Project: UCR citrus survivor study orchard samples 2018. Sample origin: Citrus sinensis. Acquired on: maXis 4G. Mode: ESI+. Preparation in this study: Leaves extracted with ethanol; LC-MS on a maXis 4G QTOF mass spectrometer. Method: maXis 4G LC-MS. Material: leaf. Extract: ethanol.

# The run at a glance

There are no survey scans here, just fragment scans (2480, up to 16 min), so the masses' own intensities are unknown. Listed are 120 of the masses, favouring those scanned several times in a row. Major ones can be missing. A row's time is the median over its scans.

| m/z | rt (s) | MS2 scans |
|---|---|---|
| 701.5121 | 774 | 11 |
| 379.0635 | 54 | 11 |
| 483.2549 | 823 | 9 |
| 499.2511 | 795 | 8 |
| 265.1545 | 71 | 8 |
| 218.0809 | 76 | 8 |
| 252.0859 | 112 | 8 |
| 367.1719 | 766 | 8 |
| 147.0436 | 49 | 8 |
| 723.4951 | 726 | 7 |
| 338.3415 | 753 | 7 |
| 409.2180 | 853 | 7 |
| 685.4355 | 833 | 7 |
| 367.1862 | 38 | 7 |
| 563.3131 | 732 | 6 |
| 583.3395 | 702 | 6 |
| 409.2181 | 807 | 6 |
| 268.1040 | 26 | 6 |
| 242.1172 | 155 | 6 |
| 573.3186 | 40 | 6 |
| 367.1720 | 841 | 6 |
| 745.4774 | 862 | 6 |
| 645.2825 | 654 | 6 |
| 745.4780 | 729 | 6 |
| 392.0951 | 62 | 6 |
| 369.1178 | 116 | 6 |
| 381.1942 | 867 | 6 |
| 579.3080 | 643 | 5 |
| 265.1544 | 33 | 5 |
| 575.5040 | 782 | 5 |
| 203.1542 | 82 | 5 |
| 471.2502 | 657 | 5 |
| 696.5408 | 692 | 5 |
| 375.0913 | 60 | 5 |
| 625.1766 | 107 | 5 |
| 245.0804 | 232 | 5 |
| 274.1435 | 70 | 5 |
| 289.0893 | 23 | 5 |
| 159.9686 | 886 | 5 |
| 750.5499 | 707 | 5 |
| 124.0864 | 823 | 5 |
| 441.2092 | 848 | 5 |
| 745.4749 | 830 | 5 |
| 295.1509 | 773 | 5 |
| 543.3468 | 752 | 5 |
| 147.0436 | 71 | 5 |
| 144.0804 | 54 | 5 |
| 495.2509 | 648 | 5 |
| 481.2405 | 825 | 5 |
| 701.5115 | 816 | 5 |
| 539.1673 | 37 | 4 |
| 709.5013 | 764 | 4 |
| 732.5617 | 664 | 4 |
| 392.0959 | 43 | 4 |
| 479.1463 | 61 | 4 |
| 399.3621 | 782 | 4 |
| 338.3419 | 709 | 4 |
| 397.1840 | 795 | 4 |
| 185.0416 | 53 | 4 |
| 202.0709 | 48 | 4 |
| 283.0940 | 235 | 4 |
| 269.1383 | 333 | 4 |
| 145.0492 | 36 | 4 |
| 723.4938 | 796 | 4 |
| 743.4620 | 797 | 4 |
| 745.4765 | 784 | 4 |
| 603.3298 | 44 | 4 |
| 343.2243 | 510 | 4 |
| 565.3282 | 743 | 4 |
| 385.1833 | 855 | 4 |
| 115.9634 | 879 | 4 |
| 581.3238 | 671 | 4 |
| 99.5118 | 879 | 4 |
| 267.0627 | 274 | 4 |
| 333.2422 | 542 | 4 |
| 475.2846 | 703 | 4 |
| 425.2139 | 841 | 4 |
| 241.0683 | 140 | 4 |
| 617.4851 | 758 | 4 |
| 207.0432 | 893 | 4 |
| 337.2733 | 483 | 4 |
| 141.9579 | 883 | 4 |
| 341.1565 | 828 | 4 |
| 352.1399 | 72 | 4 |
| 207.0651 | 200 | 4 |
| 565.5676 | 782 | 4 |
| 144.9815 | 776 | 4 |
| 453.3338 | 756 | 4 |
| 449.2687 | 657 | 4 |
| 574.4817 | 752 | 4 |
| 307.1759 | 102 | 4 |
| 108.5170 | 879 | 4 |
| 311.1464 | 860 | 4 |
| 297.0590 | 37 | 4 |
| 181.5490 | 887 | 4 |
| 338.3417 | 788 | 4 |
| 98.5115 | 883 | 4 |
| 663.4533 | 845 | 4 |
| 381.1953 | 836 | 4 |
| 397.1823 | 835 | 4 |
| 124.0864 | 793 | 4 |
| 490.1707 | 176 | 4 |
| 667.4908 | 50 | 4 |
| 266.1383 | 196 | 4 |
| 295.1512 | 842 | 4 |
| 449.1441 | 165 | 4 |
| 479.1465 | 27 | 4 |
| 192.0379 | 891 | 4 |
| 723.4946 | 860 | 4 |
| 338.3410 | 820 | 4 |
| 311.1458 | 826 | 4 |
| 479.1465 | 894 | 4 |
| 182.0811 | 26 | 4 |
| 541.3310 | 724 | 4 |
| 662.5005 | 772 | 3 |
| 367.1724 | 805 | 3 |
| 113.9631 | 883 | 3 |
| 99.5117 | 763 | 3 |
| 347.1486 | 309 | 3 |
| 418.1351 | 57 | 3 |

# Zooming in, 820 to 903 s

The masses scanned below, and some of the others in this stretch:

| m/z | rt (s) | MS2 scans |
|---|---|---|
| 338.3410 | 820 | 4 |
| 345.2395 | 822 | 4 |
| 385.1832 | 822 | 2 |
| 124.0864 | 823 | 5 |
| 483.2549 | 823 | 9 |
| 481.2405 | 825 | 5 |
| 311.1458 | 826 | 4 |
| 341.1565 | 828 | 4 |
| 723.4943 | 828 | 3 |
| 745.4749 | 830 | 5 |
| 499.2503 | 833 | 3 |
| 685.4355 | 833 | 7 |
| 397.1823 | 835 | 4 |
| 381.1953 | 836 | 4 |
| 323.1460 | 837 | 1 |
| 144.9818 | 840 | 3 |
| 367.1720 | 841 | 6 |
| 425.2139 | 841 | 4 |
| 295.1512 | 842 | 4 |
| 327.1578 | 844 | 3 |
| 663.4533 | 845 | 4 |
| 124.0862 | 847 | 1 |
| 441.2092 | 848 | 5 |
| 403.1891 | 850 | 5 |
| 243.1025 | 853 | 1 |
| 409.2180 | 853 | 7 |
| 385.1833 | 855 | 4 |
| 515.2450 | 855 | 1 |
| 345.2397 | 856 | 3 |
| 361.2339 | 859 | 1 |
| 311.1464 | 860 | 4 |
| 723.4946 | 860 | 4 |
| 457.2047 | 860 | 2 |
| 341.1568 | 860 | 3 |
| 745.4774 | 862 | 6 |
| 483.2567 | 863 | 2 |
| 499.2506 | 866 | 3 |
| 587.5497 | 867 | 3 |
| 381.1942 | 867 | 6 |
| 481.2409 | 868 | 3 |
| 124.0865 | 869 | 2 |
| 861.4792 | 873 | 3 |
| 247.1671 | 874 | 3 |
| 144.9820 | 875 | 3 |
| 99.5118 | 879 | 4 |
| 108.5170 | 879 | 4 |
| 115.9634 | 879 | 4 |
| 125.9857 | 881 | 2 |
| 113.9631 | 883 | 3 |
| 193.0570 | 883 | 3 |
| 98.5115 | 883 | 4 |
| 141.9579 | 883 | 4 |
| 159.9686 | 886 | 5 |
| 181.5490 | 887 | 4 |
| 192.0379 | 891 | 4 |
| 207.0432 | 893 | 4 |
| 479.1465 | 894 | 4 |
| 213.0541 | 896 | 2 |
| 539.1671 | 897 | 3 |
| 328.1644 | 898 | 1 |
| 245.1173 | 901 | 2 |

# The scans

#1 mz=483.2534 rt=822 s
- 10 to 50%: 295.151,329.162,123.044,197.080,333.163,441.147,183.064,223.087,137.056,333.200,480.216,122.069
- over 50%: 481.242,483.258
Low-mass fragments fit 123.044 C7H7O2+.

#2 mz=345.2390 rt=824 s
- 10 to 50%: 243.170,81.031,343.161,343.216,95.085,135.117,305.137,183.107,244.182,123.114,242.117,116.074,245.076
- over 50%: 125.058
Best ion formula, uncertain: C20H34NaO3+.

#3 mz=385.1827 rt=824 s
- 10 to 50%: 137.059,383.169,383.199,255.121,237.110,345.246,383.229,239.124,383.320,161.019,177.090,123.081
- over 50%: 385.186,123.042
Best ion formula, uncertain: C19H29O8+. A better scan would help confirm this.

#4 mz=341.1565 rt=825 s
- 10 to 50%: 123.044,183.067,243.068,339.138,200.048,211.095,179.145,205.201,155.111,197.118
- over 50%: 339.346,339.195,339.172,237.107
No confident match or formula.

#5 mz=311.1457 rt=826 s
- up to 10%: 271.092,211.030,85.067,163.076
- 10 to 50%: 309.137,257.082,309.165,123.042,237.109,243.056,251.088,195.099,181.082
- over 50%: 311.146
Best ion formula, uncertain: C14H24NaO6+. A better scan would help confirm this.

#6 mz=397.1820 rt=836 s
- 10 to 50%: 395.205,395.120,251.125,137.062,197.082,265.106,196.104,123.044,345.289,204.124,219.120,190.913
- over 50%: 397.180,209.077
Best ion formula, uncertain: C18H30NaO8+. A better scan would help confirm this.

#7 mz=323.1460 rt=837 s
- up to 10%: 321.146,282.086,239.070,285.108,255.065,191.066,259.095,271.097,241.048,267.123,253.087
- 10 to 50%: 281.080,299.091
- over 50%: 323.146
Best ion formula, uncertain: C15H24NaO6+. This spectrum alone may not be enough to confirm it.

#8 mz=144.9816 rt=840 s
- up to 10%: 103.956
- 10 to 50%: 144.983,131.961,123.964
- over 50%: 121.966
Reads as inorganic or metal-containing ion.

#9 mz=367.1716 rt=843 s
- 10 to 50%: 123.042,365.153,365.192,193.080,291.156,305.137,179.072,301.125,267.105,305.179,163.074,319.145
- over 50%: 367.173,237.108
Best ion formula, uncertain: C17H28NaO7+. This spectrum alone may not be enough to confirm it.

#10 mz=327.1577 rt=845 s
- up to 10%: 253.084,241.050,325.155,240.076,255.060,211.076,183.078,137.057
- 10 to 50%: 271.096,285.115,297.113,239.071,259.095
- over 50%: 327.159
The ion is C20H23O4+. A better scan would help confirm this.

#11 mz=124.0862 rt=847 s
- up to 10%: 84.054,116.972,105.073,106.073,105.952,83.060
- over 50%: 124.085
Best ion formula, uncertain: C6H10N3+. A better scan would help confirm this.

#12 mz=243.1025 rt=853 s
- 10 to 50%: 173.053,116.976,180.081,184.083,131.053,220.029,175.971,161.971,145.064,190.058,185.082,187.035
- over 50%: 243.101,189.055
The ion is C15H15O3+. A better scan would help confirm this.

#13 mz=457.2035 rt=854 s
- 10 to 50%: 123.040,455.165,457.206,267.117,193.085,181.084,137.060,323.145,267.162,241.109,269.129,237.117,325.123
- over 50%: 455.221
Best ion formula, uncertain: C20H34NaO10+. This spectrum alone may not be enough to confirm it. Much of the strong signal is not assigned to this ion.

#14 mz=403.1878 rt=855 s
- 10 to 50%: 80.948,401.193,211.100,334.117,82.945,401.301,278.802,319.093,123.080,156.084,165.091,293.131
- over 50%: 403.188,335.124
Best ion formula, uncertain: C24H28NaO4+.

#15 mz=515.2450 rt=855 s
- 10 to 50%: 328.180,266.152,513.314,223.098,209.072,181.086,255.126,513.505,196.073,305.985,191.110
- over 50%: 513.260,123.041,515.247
Best ion formula, uncertain: C28H36N4NaO2S+.
Fragment ions:
  515.247: C28H36N4NaO2S+ (precursor)
  266.152: C18H20NO+
  255.126: C11H19N4OS+
  209.072: C8H14N2NaOS+
  196.073: C11H11NNaO+
  191.110: C9H19O2S+
  181.086: C11H12NNa+•
  123.041: C5H8NaO2+

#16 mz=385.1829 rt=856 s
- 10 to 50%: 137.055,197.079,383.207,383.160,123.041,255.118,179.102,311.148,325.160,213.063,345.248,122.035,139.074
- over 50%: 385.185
Best ion formula, uncertain: C19H29O8+. A better scan would help confirm this. Much of the strong signal is not assigned to this ion.

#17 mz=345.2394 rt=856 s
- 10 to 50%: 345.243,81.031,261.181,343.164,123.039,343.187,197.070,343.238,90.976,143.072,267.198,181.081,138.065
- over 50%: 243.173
Best ion formula, uncertain: C20H34NaO3+. Much of the strong signal is not assigned to this ion.

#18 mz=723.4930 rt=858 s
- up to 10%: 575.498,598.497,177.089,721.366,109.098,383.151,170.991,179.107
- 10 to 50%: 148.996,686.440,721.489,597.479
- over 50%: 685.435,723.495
Best ion formula, uncertain: C39H73NaO8P+. Much of the strong signal is not assigned to this ion.

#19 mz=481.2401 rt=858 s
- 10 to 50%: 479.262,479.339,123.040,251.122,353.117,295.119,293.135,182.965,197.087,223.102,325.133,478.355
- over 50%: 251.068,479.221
Unassigned.

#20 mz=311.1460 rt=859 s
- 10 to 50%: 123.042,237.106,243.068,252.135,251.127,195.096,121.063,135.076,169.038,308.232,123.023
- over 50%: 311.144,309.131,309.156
Best ion formula, uncertain: C14H24NaO6+. A better scan would help confirm this.

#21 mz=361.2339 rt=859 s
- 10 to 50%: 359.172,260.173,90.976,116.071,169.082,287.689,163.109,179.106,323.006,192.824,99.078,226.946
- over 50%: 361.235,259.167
C20H34NaO4+; most likely C20H34O4 as [M+Na]+. No structure assigned.

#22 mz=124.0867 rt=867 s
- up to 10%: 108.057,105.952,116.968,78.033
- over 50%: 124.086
C6H10N3+; most likely C6H9N3 as [M+H]+. No structure assigned.

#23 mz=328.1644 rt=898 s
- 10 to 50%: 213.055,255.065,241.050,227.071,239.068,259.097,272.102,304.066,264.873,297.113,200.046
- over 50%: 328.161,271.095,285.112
Mass differences fit C4H8 to 272.102.

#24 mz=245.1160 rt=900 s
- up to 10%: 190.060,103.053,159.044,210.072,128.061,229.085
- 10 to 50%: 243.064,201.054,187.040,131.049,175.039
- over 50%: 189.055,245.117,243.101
C15H17O3+; most likely C15H16O3 as [M+H]+. No structure assigned.
Fragment ions:
  245.117: C15H17O3+ (precursor)
  229.085: C14H13O3+ loss of CH4
  201.054: C12H9O3+ loss of C3H8
  189.055: C11H9O3+ loss of C4H8
  175.039: C10H7O3+ loss of C5H10
  159.044: C10H7O2+ loss of C5H10O
  131.049: C9H7O+ loss of C6H10O2
  103.053: C8H7+ loss of C7H10O3

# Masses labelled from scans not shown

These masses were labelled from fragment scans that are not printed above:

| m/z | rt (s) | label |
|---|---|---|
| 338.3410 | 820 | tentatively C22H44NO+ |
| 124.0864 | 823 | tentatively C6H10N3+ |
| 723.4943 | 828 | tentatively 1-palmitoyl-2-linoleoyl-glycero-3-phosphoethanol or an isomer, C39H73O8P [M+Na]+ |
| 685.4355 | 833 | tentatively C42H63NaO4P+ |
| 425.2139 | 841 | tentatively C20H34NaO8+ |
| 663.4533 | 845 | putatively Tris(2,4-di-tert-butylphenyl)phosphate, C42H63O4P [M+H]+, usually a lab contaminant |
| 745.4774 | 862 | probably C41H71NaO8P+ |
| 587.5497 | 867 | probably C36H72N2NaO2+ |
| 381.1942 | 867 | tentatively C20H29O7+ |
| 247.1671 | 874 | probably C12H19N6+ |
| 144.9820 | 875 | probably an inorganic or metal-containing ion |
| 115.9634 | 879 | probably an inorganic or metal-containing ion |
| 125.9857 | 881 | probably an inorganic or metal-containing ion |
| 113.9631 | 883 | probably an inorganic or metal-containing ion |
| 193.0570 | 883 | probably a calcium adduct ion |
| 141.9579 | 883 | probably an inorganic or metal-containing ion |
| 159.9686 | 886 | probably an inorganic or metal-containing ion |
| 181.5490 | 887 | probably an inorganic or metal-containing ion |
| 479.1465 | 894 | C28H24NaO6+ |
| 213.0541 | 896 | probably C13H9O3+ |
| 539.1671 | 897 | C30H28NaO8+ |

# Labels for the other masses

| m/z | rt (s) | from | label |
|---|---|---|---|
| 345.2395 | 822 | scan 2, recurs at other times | tentatively C20H34NaO3+ (perhaps background, or a peak's tail) |
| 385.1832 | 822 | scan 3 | tentatively C19H29O8+ |
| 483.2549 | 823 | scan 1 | unassigned |
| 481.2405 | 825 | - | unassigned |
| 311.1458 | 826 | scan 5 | tentatively C14H24NaO6+ |
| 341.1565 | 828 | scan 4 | unassigned |
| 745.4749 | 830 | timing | probably [M+2Na-H]+ of the molecule that gives 723.4943 (C39H73O8P) |
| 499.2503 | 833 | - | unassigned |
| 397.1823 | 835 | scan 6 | tentatively C18H30NaO8+ |
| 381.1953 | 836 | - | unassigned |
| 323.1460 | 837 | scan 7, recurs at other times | tentatively C15H24NaO6+ (perhaps background, or a peak's tail) |
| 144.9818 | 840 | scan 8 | probably an inorganic or metal-containing ion |
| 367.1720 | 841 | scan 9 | tentatively C17H28NaO7+ |
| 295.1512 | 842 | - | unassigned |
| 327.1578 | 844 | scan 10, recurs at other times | probably C20H23O4+ (perhaps background, or a peak's tail) |
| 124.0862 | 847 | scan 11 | tentatively C6H10N3+ |
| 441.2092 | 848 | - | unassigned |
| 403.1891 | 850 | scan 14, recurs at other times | tentatively C24H28NaO4+ (perhaps background, or a peak's tail) |
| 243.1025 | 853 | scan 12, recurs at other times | probably C15H15O3+ (perhaps background, or a peak's tail) |
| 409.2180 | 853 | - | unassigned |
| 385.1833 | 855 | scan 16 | tentatively C19H29O8+ (the spectrum may be mixed) |
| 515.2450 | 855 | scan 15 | tentatively C28H36N4NaO2S+ |
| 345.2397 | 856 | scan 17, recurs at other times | tentatively C20H34NaO3+ (the spectrum may be mixed) (perhaps background, or a peak's tail) |
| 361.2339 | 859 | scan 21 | probably C20H34O4 [M+Na]+ |
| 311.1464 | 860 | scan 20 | tentatively C14H24NaO6+ |
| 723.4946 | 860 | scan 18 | tentatively C39H73NaO8P+ (the spectrum may be mixed) |
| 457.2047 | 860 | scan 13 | tentatively C20H34NaO10+ (the spectrum may be mixed) |
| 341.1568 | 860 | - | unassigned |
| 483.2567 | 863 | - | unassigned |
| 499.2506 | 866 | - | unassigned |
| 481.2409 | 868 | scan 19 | unassigned |
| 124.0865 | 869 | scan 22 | probably C6H9N3 [M+H]+ |
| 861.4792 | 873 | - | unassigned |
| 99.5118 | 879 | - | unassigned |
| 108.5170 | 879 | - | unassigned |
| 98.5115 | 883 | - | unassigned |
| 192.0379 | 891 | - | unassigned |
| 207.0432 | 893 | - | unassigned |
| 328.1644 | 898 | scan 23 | unassigned |
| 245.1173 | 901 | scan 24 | probably C15H16O3 [M+H]+ |

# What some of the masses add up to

- At 828 s, 2 masses probably come from one molecule, tentatively 1-palmitoyl-2-linoleoyl-glycero-3-phosphoethanol or an isomer (C39H73O8P): 723.4943 [M+Na]+ and 745.4749 [M+2Na-H]+.